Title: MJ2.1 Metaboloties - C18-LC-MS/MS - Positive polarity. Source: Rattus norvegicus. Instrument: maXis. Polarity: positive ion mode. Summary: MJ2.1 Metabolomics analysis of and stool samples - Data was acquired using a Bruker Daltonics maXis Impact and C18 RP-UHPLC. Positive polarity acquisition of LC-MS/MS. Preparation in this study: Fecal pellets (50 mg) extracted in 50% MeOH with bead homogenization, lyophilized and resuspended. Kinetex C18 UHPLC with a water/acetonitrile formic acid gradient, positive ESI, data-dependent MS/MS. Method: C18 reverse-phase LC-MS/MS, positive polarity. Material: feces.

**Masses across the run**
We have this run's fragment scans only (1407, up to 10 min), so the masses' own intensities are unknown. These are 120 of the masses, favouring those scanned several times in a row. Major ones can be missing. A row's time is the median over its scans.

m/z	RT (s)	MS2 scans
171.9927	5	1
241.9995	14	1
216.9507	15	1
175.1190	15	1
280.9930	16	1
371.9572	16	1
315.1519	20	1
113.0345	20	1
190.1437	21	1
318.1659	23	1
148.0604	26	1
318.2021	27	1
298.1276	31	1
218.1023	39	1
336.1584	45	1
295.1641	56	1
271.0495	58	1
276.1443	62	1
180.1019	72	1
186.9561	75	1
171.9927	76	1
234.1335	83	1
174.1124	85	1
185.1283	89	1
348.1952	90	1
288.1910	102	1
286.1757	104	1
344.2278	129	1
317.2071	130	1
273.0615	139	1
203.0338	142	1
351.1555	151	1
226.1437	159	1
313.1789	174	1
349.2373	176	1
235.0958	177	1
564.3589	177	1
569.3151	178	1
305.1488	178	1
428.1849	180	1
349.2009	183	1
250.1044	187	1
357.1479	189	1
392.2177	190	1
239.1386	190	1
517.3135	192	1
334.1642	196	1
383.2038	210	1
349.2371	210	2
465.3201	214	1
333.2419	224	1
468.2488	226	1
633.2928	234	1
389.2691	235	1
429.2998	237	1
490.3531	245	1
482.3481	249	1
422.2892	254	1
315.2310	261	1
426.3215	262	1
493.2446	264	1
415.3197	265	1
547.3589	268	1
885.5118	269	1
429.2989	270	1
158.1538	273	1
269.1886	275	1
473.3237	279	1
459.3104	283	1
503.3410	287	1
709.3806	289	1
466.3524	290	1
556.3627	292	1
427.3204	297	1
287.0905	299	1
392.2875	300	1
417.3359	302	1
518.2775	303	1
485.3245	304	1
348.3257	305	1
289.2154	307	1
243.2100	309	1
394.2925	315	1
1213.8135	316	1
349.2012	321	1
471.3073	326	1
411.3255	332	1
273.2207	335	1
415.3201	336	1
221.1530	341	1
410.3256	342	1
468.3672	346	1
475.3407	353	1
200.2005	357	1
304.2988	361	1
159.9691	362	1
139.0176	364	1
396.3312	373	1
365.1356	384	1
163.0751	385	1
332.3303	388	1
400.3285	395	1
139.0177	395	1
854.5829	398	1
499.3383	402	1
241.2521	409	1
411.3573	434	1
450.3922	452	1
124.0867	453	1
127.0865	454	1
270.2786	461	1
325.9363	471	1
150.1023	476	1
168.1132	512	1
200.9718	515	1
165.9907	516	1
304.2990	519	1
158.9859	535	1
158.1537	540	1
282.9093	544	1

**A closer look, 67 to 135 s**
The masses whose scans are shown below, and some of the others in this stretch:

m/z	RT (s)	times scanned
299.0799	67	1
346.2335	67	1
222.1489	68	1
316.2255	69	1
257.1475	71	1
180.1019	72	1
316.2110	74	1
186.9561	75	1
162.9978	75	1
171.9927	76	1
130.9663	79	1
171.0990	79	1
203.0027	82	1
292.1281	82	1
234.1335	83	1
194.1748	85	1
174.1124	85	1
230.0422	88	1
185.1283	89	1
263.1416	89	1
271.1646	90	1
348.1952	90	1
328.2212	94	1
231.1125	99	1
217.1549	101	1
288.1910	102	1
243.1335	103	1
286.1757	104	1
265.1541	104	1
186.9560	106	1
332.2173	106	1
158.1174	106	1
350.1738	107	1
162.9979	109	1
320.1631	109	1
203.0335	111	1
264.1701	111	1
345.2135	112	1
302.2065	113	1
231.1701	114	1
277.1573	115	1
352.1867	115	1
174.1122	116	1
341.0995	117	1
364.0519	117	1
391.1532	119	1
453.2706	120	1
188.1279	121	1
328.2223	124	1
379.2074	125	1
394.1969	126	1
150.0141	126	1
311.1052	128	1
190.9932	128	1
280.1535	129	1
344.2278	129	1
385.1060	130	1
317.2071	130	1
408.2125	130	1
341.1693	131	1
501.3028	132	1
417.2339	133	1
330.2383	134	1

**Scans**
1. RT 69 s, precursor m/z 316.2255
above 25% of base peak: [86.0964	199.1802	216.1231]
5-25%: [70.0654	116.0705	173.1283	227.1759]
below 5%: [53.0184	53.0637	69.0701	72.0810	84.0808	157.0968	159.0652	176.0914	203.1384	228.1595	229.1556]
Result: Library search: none. No formula scored well. By mass alone: 116.0705 C5H10NO2+, 86.0964 C5H12N+, 70.0654 C4H8N+. Commonly read as 86.0964 (leucine or isoleucine immonium), though other structures fit.

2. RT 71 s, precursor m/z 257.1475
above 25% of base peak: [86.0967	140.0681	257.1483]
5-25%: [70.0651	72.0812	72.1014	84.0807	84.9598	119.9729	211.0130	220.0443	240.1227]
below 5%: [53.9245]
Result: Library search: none. No formula scored well. By mass alone: 86.0967 C5H12N+, 84.0807 C5H10N+, 72.0812 C4H10N+, 70.0651 C4H8N+. Commonly read as 86.0967 (leucine or isoleucine immonium), though other structures fit.

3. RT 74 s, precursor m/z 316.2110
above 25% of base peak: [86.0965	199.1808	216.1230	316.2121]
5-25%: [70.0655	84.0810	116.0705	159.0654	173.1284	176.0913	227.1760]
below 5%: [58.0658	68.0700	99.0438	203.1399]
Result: Tentatively COC(=O)CCC(=O)OCCN1C(C)(C)CC(O)CC1(C)C (C16H29NO5, [M+H]+). A better scan would help confirm this. Confidence 0.51.
Ranked candidates for C16H29NO5 [M+H]+: COC(=O)CCC(=O)OCCN1C(C)(C)CC(O)CC1(C)C 51% | C=C(CC(=O)OC)OOCCN1C(C)(C)CC(O)CC1(C)C 3% | not listed 46%
Peak assignments: 70.0655 C4H8N+ | 84.0810 C5H10N+ | 86.0965 C5H12N+ | 99.0438 C5H7O2+ | 116.0705 C5H10NO2+ | 159.0654 C7H11O4+ | 176.0913 C7H14NO4+ | 216.1230 C10H18NO4+ | 316.2121 C16H30NO5+ (precursor)

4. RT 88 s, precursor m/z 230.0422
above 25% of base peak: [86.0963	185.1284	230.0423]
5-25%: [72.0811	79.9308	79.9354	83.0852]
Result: Ion formula C10H9NNaO4+; adduct and structure open. This ion alone may not settle the call.

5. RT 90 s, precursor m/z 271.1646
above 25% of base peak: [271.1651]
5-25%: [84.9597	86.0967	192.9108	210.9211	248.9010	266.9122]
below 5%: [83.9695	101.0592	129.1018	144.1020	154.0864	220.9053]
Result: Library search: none. No formula scored well. By mass alone: 154.0864 C8H12NO2+, 144.1020 C7H14NO2+, 86.0967 C5H12N+. Commonly read as 86.0967 (leucine or isoleucine immonium), though other structures fit.

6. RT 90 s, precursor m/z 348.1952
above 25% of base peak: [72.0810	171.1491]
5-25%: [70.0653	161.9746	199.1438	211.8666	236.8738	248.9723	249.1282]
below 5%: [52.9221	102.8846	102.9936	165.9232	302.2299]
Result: [M+H]+ of C15H29N3O4S; a weak lead is Val-Val-Met, CSCCC(NC(=O)C(NC(=O)C(N)C(C)C)C(C)C)C(=O)O or something close to it. Confidence 0.51.
Peak assignments: 70.0653 C4H8N+ | 72.0810 C4H10N+ | 171.1491 C9H19N2O+ | 199.1438 C10H19N2O2+

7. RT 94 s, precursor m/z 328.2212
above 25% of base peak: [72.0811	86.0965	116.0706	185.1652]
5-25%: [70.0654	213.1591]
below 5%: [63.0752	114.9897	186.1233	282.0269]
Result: C16H30N3O4+; most likely C16H29N3O4 as [M+H]+. No structure assigned. Confidence 0.99. Likely class: Carboxylic acids and derivatives.
Ranked candidates for C16H29N3O4 [M+H]+: Ile-Val-Pro, CCC(C)C(N)C(=O)NC(C(=O)N1CCCC1C(=O)O)C(C)C 10% | Val-Ile-Pro, CCC(C)C(NC(=O)C(N)C(C)C)C(=O)N1CCCC1C(=O)O 8% | Leu-Val-Pro, CC(C)CC(N)C(=O)NC(C(=O)N1CCCC1C(=O)O)C(C)C 6% | Val-Leu-Pro, CC(C)CC(NC(=O)C(N)C(C)C)C(=O)N1CCCC1C(=O)O 4% | not listed 72%
Peak assignments: 70.0654 C4H8N+ | 72.0811 C4H10N+ | 86.0965 C5H12N+ | 116.0706 C5H10NO2+ | 185.1652 C10H21N2O+ | 186.1233 C8H16N3O2+ | 213.1591 C11H21N2O2+

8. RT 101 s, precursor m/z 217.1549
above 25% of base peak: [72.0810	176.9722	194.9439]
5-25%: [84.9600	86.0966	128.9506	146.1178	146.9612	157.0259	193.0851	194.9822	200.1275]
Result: C10H21N2O3+; most likely C10H20N2O3 as [M+H]+. No structure assigned. Confidence 0.98. Likely class: Carboxylic acids and derivatives.
Ranked candidates for C10H20N2O3 [M+H]+: Valylvaline, CC(C)C(N)C(=O)NC(C(=O)O)C(C)C 13% | not listed 87%
Peak assignments: 72.0810 C4H10N+ | 86.0966 C5H12N+ | 146.1178 C7H16NO2+ (loss of C3H5NO) | 200.1275 C10H18NO3+ (loss of NH3)

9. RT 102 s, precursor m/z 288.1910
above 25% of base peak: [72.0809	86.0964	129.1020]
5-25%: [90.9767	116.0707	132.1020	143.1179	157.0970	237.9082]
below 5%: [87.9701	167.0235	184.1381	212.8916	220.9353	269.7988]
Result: C13H26N3O4+; most likely C13H25N3O4 as [M+H]+. No structure assigned. Confidence 0.97.
Ranked candidates for C13H25N3O4 [M+H]+: Gly-Val-Leu, CC(C)CC(NC(=O)C(NC(=O)CN)C(C)C)C(=O)O 32% | Gly-Val-Ile, CCC(C)C(NC(=O)C(NC(=O)CN)C(C)C)C(=O)O 7% | not listed 61%
Peak assignments: 72.0809 C4H10N+ | 86.0964 C5H12N+ | 116.0707 C5H10NO2+ | 129.1020 C6H13N2O+ | 132.1020 C6H14NO2+ | 143.1179 C7H15N2O+ | 157.0970 C7H13N2O2+

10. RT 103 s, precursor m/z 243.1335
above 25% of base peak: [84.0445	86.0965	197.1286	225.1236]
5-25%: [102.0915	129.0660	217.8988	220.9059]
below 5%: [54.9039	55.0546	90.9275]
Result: C11H19N2O4+; most likely C11H18N2O4 as [M+H]+. No structure assigned. Confidence 0.82. Likely class: Carboxylic acids and derivatives.
Ranked candidates for C11H18N2O4 [M+H]+: 3-(5-butan-2-yl-3,6-dioxopiperazin-2-yl)propanoic acid, CCC(C)C1NC(=O)C(CCC(=O)O)NC1=O 7% | PyroglutamylIsoleucine, CCC(C)C(NC(=O)C1CCC(=O)N1)C(=O)O 6% | Pyroglutamylleucine, CC(C)CC(NC(=O)C1CCC(=O)N1)C(=O)O 5% | not listed 82%
Peak assignments: 55.0546 C4H7+ | 84.0445 C4H6NO+ | 86.0965 C5H12N+ | 102.0915 C5H12NO+ | 129.0660 C5H9N2O2+ | 197.1286 C10H17N2O2+ (loss of CH2O2) | 225.1236 C11H17N2O3+ (loss of H2O)

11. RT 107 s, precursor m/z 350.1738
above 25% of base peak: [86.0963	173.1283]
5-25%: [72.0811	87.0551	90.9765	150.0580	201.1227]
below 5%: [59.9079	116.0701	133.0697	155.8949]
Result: C14H28N3O5S+; most likely C14H27N3O5S as [M+H]+. No structure assigned. Confidence 0.98. Likely class: Carboxylic acids and derivatives.
Ranked candidates for C14H27N3O5S [M+H]+: Ser-Ile-Met, CCC(C)C(NC(=O)C(N)CO)C(=O)NC(CCSC)C(=O)O 11% | Ser-Leu-Met, CSCCC(NC(=O)C(CC(C)C)NC(=O)C(N)CO)C(=O)O 6% | not listed 83%
Peak assignments: 72.0811 C4H10N+ | 86.0963 C5H12N+ | 87.0551 C3H7N2O+ | 116.0701 C5H10NO2+ | 150.0580 C5H12NO2S+ | 173.1283 C8H17N2O2+ | 201.1227 C9H17N2O3+

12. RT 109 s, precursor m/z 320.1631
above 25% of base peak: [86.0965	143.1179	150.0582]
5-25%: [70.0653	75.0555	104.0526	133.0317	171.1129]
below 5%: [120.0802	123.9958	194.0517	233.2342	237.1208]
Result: C13H26N3O4S+; most likely C13H25N3O4S as [M+H]+. No structure assigned. Confidence 0.97.
Ranked candidates for C13H25N3O4S [M+H]+: Gly-Ile-Met, CCC(C)C(NC(=O)CN)C(=O)NC(CCSC)C(=O)O 17% | not listed 83%
Peak assignments: 70.0653 C4H8N+ | 75.0555 C2H7N2O+ | 86.0965 C5H12N+ | 104.0526 C4H10NS+ | 120.0802 C8H10N+ | 133.0317 C5H9O2S+ | 143.1179 C7H15N2O+ | 150.0582 C5H12NO2S+ | 171.1129 C8H15N2O2+

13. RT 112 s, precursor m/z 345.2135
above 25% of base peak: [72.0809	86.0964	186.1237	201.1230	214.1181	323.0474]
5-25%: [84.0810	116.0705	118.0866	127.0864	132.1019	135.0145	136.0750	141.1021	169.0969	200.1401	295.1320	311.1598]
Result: C15H29N4O5+; most likely C15H28N4O5 as [M+H]+. No structure assigned. Confidence 0.94.
Ranked candidates for C15H28N4O5 [M+H]+: Asn-Val-Ile, CCC(C)C(NC(=O)C(NC(=O)C(N)CC(N)=O)C(C)C)C(=O)O 11% | Asn-Val-Leu, CC(C)CC(NC(=O)C(NC(=O)C(N)CC(N)=O)C(C)C)C(=O)O 5% | not listed 84%
Peak assignments: 72.0809 C4H10N+ | 84.0810 C5H10N+ | 86.0964 C5H12N+ | 116.0705 C5H10NO2+ | 118.0866 C5H12NO2+ | 127.0864 C6H11N2O+ | 132.1019 C6H14NO2+ | 136.0750 C8H10NO+ | 141.1021 C7H13N2O+ | 169.0969 C8H13N2O2+ | 186.1237 C8H16N3O2+ | 200.1401 C9H18N3O2+ | 201.1230 C9H17N2O3+ | 214.1181 C9H16N3O3+

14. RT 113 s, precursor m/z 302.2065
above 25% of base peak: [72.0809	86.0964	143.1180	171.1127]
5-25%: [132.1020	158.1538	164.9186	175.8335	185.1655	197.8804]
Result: C14H28N3O4+; most likely C14H27N3O4 as [M+H]+. No structure assigned. Confidence 0.97.
Ranked candidates for C14H27N3O4 [M+H]+: Ala-Val-Ile, CCC(C)C(NC(=O)C(NC(=O)C(C)N)C(C)C)C(=O)O 17% | Ala-Val-Leu, CC(C)CC(NC(=O)C(NC(=O)C(C)N)C(C)C)C(=O)O 12% | not listed 71%
Peak assignments: 72.0809 C4H10N+ | 86.0964 C5H12N+ | 132.1020 C6H14NO2+ | 143.1180 C7H15N2O+ | 158.1538 C9H20NO+ | 171.1127 C8H15N2O2+ | 185.1655 C10H21N2O+

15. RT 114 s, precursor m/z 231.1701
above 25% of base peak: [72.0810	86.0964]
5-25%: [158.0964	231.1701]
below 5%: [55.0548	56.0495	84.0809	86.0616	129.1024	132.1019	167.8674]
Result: C11H23N2O3+; most likely C11H22N2O3 as [M+H]+. No structure assigned. Confidence 0.98. Likely class: Carboxylic acids and derivatives.
Ranked candidates for C11H22N2O3 [M+H]+: Valylleucine, CC(C)CC(NC(=O)C(N)C(C)C)C(=O)O 8% | ValylIsoleucine, CCC(C)C(NC(=O)C(N)C(C)C)C(=O)O 5% | not listed 87%
Peak assignments: 72.0810 C4H10N+ | 86.0964 C5H12N+ | 231.1701 C11H23N2O3+ (precursor)

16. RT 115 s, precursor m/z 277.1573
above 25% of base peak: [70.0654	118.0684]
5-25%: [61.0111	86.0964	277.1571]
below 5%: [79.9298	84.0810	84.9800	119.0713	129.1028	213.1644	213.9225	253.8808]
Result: C12H25N2O3S+; most likely C12H24N2O3S as [M+H]+. No structure assigned. Confidence 1.00. Likely class: Carboxylic acids and derivatives.
Peak assignments: 61.0111 C2H5S+ | 70.0654 C4H8N+ | 86.0964 C5H12N+ | 118.0684 C5H12NS+ | 277.1571 C12H25N2O3S+ (precursor)

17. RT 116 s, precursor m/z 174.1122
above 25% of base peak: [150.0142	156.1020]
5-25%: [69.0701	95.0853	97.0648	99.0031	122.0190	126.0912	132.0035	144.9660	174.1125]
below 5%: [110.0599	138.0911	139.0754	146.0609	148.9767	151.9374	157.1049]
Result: Ion formula C8H16NO3+; adduct and structure open. Confidence 0.99.
Peak assignments: 69.0701 C5H9+ | 95.0853 C7H11+ (loss of CH5NO3) | 97.0648 C6H9O+ (loss of C2H7NO2) | 126.0912 C7H12NO+ (loss of CH4O2) | 156.1020 C8H14NO2+ (loss of H2O) | 174.1125 C8H16NO3+ (precursor)

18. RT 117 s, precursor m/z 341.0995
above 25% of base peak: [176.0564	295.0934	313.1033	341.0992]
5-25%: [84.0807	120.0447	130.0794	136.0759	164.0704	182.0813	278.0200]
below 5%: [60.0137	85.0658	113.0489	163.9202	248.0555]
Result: Tentatively Nc1nc2ncc(CN(C=O)c3ccc(C(=O)O)cc3)nc2c(=O)[nH]1 (C15H12N6O4, [M+H]+). Confidence 0.53.
Ranked candidates for C15H12N6O4 [M+H]+: Nc1nc2ncc(CN(C=O)c3ccc(C(=O)O)cc3)nc2c(=O)[nH]1 53% | Nc1nc2ncc(CNc3ccc(C(=O)C(=O)O)cc3)nc2c(=O)[nH]1 5% | not listed 42%
Peak assignments: 120.0447 C7H6NO+ | 164.0704 C9H10NO2+ | 176.0564 C7H6N5O+ | 295.0934 C14H11N6O2+ (loss of CH2O2) | 313.1033 C14H13N6O3+ (loss of CO) | 341.0992 C15H13N6O4+ (precursor)

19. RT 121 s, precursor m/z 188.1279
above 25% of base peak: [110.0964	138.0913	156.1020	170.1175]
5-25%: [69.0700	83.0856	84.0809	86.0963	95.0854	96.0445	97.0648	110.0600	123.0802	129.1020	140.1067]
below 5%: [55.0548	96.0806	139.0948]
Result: C9H18NO3+; most likely C9H17NO3 as [M+H]+. No structure assigned. Confidence 0.98.
Peak assignments: 69.0700 C5H9+ | 83.0856 C6H11+ | 84.0809 C5H10N+ | 86.0963 C5H12N+ | 95.0854 C7H11+ (loss of C2H7NO3) | 96.0445 C5H6NO+ | 96.0806 C6H10N+ (loss of C3H8O3) | 97.0648 C6H9O+ (loss of C3H9NO2) | 110.0600 C6H8NO+ | 110.0964 C7H12N+ (loss of C2H6O3) | 123.0802 C8H11O+ | 138.0913 C8H12NO+ | 140.1067 C8H14NO+ (loss of CH4O2) | 156.1020 C8H14NO2+ (loss of CH4O) | 170.1175 C9H16NO2+ (loss of H2O)

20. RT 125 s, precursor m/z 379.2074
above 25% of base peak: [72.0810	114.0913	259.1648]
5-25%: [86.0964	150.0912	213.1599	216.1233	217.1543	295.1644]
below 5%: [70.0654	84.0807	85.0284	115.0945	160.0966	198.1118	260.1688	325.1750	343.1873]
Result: C16H31N2O8+; most likely C16H30N2O8 as [M+H]+. No structure assigned. Confidence 0.98. Likely class: Carboxylic acids and derivatives.
Peak assignments: 70.0654 C4H8N+ | 72.0810 C4H10N+ | 85.0284 C4H5O2+ | 86.0964 C5H12N+ | 114.0913 C6H12NO+ | 150.0912 C9H12NO+ | 160.0966 C7H14NO3+ | 213.1599 C11H21N2O2+ | 216.1233 C10H18NO4+ | 217.1543 C10H21N2O3+ | 259.1648 C12H23N2O4+ | 295.1644 C15H23N2O4+

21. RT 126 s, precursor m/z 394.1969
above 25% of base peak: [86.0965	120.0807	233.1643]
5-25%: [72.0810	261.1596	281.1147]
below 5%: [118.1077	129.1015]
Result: [M+H]+ of C19H27N3O6; a weak lead is Ile-Phe-Asp, CCC(C)C(N)C(=O)NC(Cc1ccccc1)C(=O)NC(CC(=O)O)C(=O)O or something close to it. Confidence 0.52. Likely class: Carboxylic acids and derivatives.
Peak assignments: 72.0810 C4H10N+ | 86.0965 C5H12N+ | 120.0807 C8H10N+ | 129.1015 C6H13N2O+ | 233.1643 C14H21N2O+ | 261.1596 C15H21N2O2+ | 281.1147 C16H15N3O2+•

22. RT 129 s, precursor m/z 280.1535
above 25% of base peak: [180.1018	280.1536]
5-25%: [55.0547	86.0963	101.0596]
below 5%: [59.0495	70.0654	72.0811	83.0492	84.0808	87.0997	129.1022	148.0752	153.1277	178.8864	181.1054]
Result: Ion formula C15H22NO4+; adduct and structure open. Confidence 0.99.
Peak assignments: 55.0547 C4H7+ | 70.0654 C4H8N+ | 83.0492 C5H7O+ | 84.0808 C5H10N+ | 86.0963 C5H12N+ | 101.0596 C5H9O2+ | 148.0752 C9H10NO+ | 180.1018 C10H14NO2+ | 280.1536 C15H22NO4+ (precursor)

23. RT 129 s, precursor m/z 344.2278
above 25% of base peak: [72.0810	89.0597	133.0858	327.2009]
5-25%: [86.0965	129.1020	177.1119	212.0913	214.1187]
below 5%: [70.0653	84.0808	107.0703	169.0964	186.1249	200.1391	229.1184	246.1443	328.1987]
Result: Ion formula C14H34NO8+; adduct and structure open. Confidence 1.00. Likely class: Organooxygen compounds.
Peak assignments: 89.0597 C4H9O2+ | 133.0858 C6H13O3+ | 177.1119 C8H17O4+ | 327.2009 C14H31O8+ (loss of NH3)

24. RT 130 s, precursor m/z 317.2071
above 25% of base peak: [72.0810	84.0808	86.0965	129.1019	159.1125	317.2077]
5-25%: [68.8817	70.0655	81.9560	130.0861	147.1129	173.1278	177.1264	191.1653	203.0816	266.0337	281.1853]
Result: C15H29N2O5+; most likely C15H28N2O5 as [M+H]+. No structure assigned. Confidence 0.95.
Ranked candidates for C15H28N2O5 [M+H]+: 9-[[(1S)-5-amino-1-carboxypentyl]amino]-9-oxononanoic acid, NCCCCC(NC(=O)CCCCCCCC(=O)O)C(=O)O (in silico) 15% | 9-[[(5S)-5-amino-5-carboxypentyl]amino]-9-oxononanoic acid, NC(CCCCNC(=O)CCCCCCCC(=O)O)C(=O)O 7% | not listed 78%
Peak assignments: 70.0655 C4H8N+ | 72.0810 C4H10N+ | 84.0808 C5H10N+ | 86.0965 C5H12N+ | 129.1019 C6H13N2O+ | 130.0861 C6H12NO2+ | 147.1129 C6H15N2O2+ | 159.1125 C7H15N2O2+ | 173.1278 C8H17N2O2+ | 177.1264 C12H17O+ | 281.1853 C15H25N2O3+ (loss of 2 H2O) | 317.2077 C15H29N2O5+ (precursor)

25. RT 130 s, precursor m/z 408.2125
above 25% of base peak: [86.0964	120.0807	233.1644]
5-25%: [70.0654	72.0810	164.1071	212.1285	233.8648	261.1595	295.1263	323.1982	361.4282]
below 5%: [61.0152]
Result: C20H30N3O6+; most likely C20H29N3O6 as [M+H]+. No structure assigned. Confidence 0.97. Likely class: Polypeptides.
Ranked candidates for C20H29N3O6 [M+H]+: Leu-Phe-Glu, CC(C)CC(N)C(=O)NC(Cc1ccccc1)C(=O)NC(CCC(=O)O)C(=O)O 28% | Ile-Phe-Glu, CCC(C)C(N)C(=O)NC(Cc1ccccc1)C(=O)NC(CCC(=O)O)C(=O)O 17% | not listed 55%
Peak assignments: 70.0654 C4H8N+ | 72.0810 C4H10N+ | 86.0964 C5H12N+ | 120.0807 C8H10N+ | 164.1071 C10H14NO+ | 212.1285 C11H18NO3+ | 233.1644 C14H21N2O+ | 261.1595 C15H21N2O2+

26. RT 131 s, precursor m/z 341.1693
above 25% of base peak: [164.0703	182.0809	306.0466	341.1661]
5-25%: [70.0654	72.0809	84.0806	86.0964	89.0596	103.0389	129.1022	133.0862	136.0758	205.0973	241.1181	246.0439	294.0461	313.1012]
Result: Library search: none. No formula scored well. By mass alone: 136.0758 C8H10NO+, 133.0862 C6H13O3+, 129.1022 C6H13N2O+, 103.0389 C4H7O3+, 89.0596 C4H9O2+, 86.0964 C5H12N+, 84.0806 C5H10N+, 72.0809 C4H10N+, 70.0654 C4H8N+. Commonly read as 89.0596 (polyethylene glycol unit), 86.0964 (leucine or isoleucine immonium), 70.0654 (proline immonium), though other structures fit.

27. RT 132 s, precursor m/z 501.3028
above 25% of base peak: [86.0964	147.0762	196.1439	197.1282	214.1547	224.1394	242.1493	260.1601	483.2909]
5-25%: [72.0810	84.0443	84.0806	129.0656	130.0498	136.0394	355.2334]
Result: C22H41N6O7+; most likely C22H40N6O7 as [M+H]+. No structure assigned. Confidence 0.98. Likely class: Polypeptides.
Ranked candidates for C22H40N6O7 [M+H]+: CC(C)CC(NC(=O)C(N)CCC(N)=O)C(=O)NC(CC(C)C)C(=O)NC(CCC(N)=O)C(=O)O (in silico) 11% | CCC(C)C(NC(=O)C(N)CCC(N)=O)C(=O)NC(CC(C)C)C(=O)NC(CCC(N)=O)C(=O)O (in silico) 4% | not listed 85%
Peak assignments: 72.0810 C4H10N+ | 84.0443 C4H6NO+ | 84.0806 C5H10N+ | 86.0964 C5H12N+ | 129.0656 C5H9N2O2+ | 130.0498 C5H8NO3+ | 136.0394 C7H6NO2+ | 147.0762 C5H11N2O3+ | 196.1439 C10H18N3O+ | 197.1282 C10H17N2O2+ | 214.1547 C10H20N3O2+ | 224.1394 C11H18N3O2+ | 242.1493 C11H20N3O3+ | 260.1601 C11H22N3O4+ | 355.2334 C17H31N4O4+ | 483.2909 C22H39N6O6+ (loss of H2O)

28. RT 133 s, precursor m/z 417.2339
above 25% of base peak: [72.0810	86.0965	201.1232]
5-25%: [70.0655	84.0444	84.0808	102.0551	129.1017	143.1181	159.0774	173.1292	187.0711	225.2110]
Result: C18H33N4O7+; most likely C18H32N4O7 as [M+H]+. No structure assigned. Confidence 0.95.
Peak assignments: 70.0655 C4H8N+ | 72.0810 C4H10N+ | 84.0444 C4H6NO+ | 84.0808 C5H10N+ | 86.0965 C5H12N+ | 102.0551 C4H8NO2+ | 129.1017 C6H13N2O+ | 143.1181 C7H15N2O+ | 173.1292 C8H17N2O2+ | 187.0711 C7H11N2O4+ | 201.1232 C9H17N2O3+

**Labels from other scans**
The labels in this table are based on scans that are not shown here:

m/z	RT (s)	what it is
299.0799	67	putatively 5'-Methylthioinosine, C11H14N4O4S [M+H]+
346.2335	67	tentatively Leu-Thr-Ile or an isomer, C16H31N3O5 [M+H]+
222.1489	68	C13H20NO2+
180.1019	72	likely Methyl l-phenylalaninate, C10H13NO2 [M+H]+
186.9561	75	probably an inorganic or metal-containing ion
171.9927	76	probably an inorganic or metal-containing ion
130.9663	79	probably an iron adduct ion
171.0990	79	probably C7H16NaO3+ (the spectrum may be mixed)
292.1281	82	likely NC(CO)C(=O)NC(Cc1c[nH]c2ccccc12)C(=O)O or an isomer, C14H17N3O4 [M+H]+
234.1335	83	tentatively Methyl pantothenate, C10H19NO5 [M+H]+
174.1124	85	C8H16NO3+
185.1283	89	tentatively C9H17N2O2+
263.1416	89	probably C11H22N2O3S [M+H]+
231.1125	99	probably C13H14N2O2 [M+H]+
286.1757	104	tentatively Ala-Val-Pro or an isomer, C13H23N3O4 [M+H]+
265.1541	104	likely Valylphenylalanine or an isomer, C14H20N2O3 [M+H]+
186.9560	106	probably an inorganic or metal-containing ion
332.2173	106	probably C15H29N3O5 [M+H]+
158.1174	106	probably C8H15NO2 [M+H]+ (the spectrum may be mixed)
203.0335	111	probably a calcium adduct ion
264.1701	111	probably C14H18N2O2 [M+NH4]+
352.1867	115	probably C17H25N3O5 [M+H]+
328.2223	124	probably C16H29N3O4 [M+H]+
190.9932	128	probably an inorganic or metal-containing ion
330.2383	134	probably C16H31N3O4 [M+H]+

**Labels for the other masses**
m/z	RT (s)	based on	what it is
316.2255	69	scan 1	unknown
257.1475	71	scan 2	unknown
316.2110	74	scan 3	tentatively COC(=O)CCC(=O)OCCN1C(C)(C)CC(O)CC1(C)C, C16H29NO5 [M+H]+, usually a lab contaminant
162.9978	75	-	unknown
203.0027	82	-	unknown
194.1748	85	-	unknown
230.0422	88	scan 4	probably C10H9NNaO4+
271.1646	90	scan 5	unknown
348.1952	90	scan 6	tentatively Val-Val-Met or an isomer, C15H29N3O4S [M+H]+
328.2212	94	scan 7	probably C16H29N3O4 [M+H]+
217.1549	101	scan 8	probably C10H20N2O3 [M+H]+
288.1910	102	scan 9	probably C13H25N3O4 [M+H]+
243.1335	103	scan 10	probably C11H18N2O4 [M+H]+
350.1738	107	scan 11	probably C14H27N3O5S [M+H]+
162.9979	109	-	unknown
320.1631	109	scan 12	probably C13H25N3O4S [M+H]+
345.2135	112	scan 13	probably C15H28N4O5 [M+H]+
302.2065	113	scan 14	probably C14H27N3O4 [M+H]+
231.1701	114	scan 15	probably C11H22N2O3 [M+H]+
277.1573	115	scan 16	probably C12H24N2O3S [M+H]+
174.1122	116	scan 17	C8H16NO3+
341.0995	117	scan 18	tentatively Nc1nc2ncc(CN(C=O)c3ccc(C(=O)O)cc3)nc2c(=O)[nH]1, C15H12N6O4 [M+H]+
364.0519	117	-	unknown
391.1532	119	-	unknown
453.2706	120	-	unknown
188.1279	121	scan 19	probably C9H17NO3 [M+H]+
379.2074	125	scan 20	probably C16H30N2O8 [M+H]+
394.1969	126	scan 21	tentatively Ile-Phe-Asp or an isomer, C19H27N3O6 [M+H]+
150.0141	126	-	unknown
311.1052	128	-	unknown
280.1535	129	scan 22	C15H22NO4+
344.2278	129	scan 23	C14H34NO8+
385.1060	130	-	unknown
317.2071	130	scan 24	probably C15H28N2O5 [M+H]+
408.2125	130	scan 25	probably C20H29N3O6 [M+H]+
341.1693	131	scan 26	unknown
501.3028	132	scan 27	probably C22H40N6O7 [M+H]+
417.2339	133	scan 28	probably C18H32N4O7 [M+H]+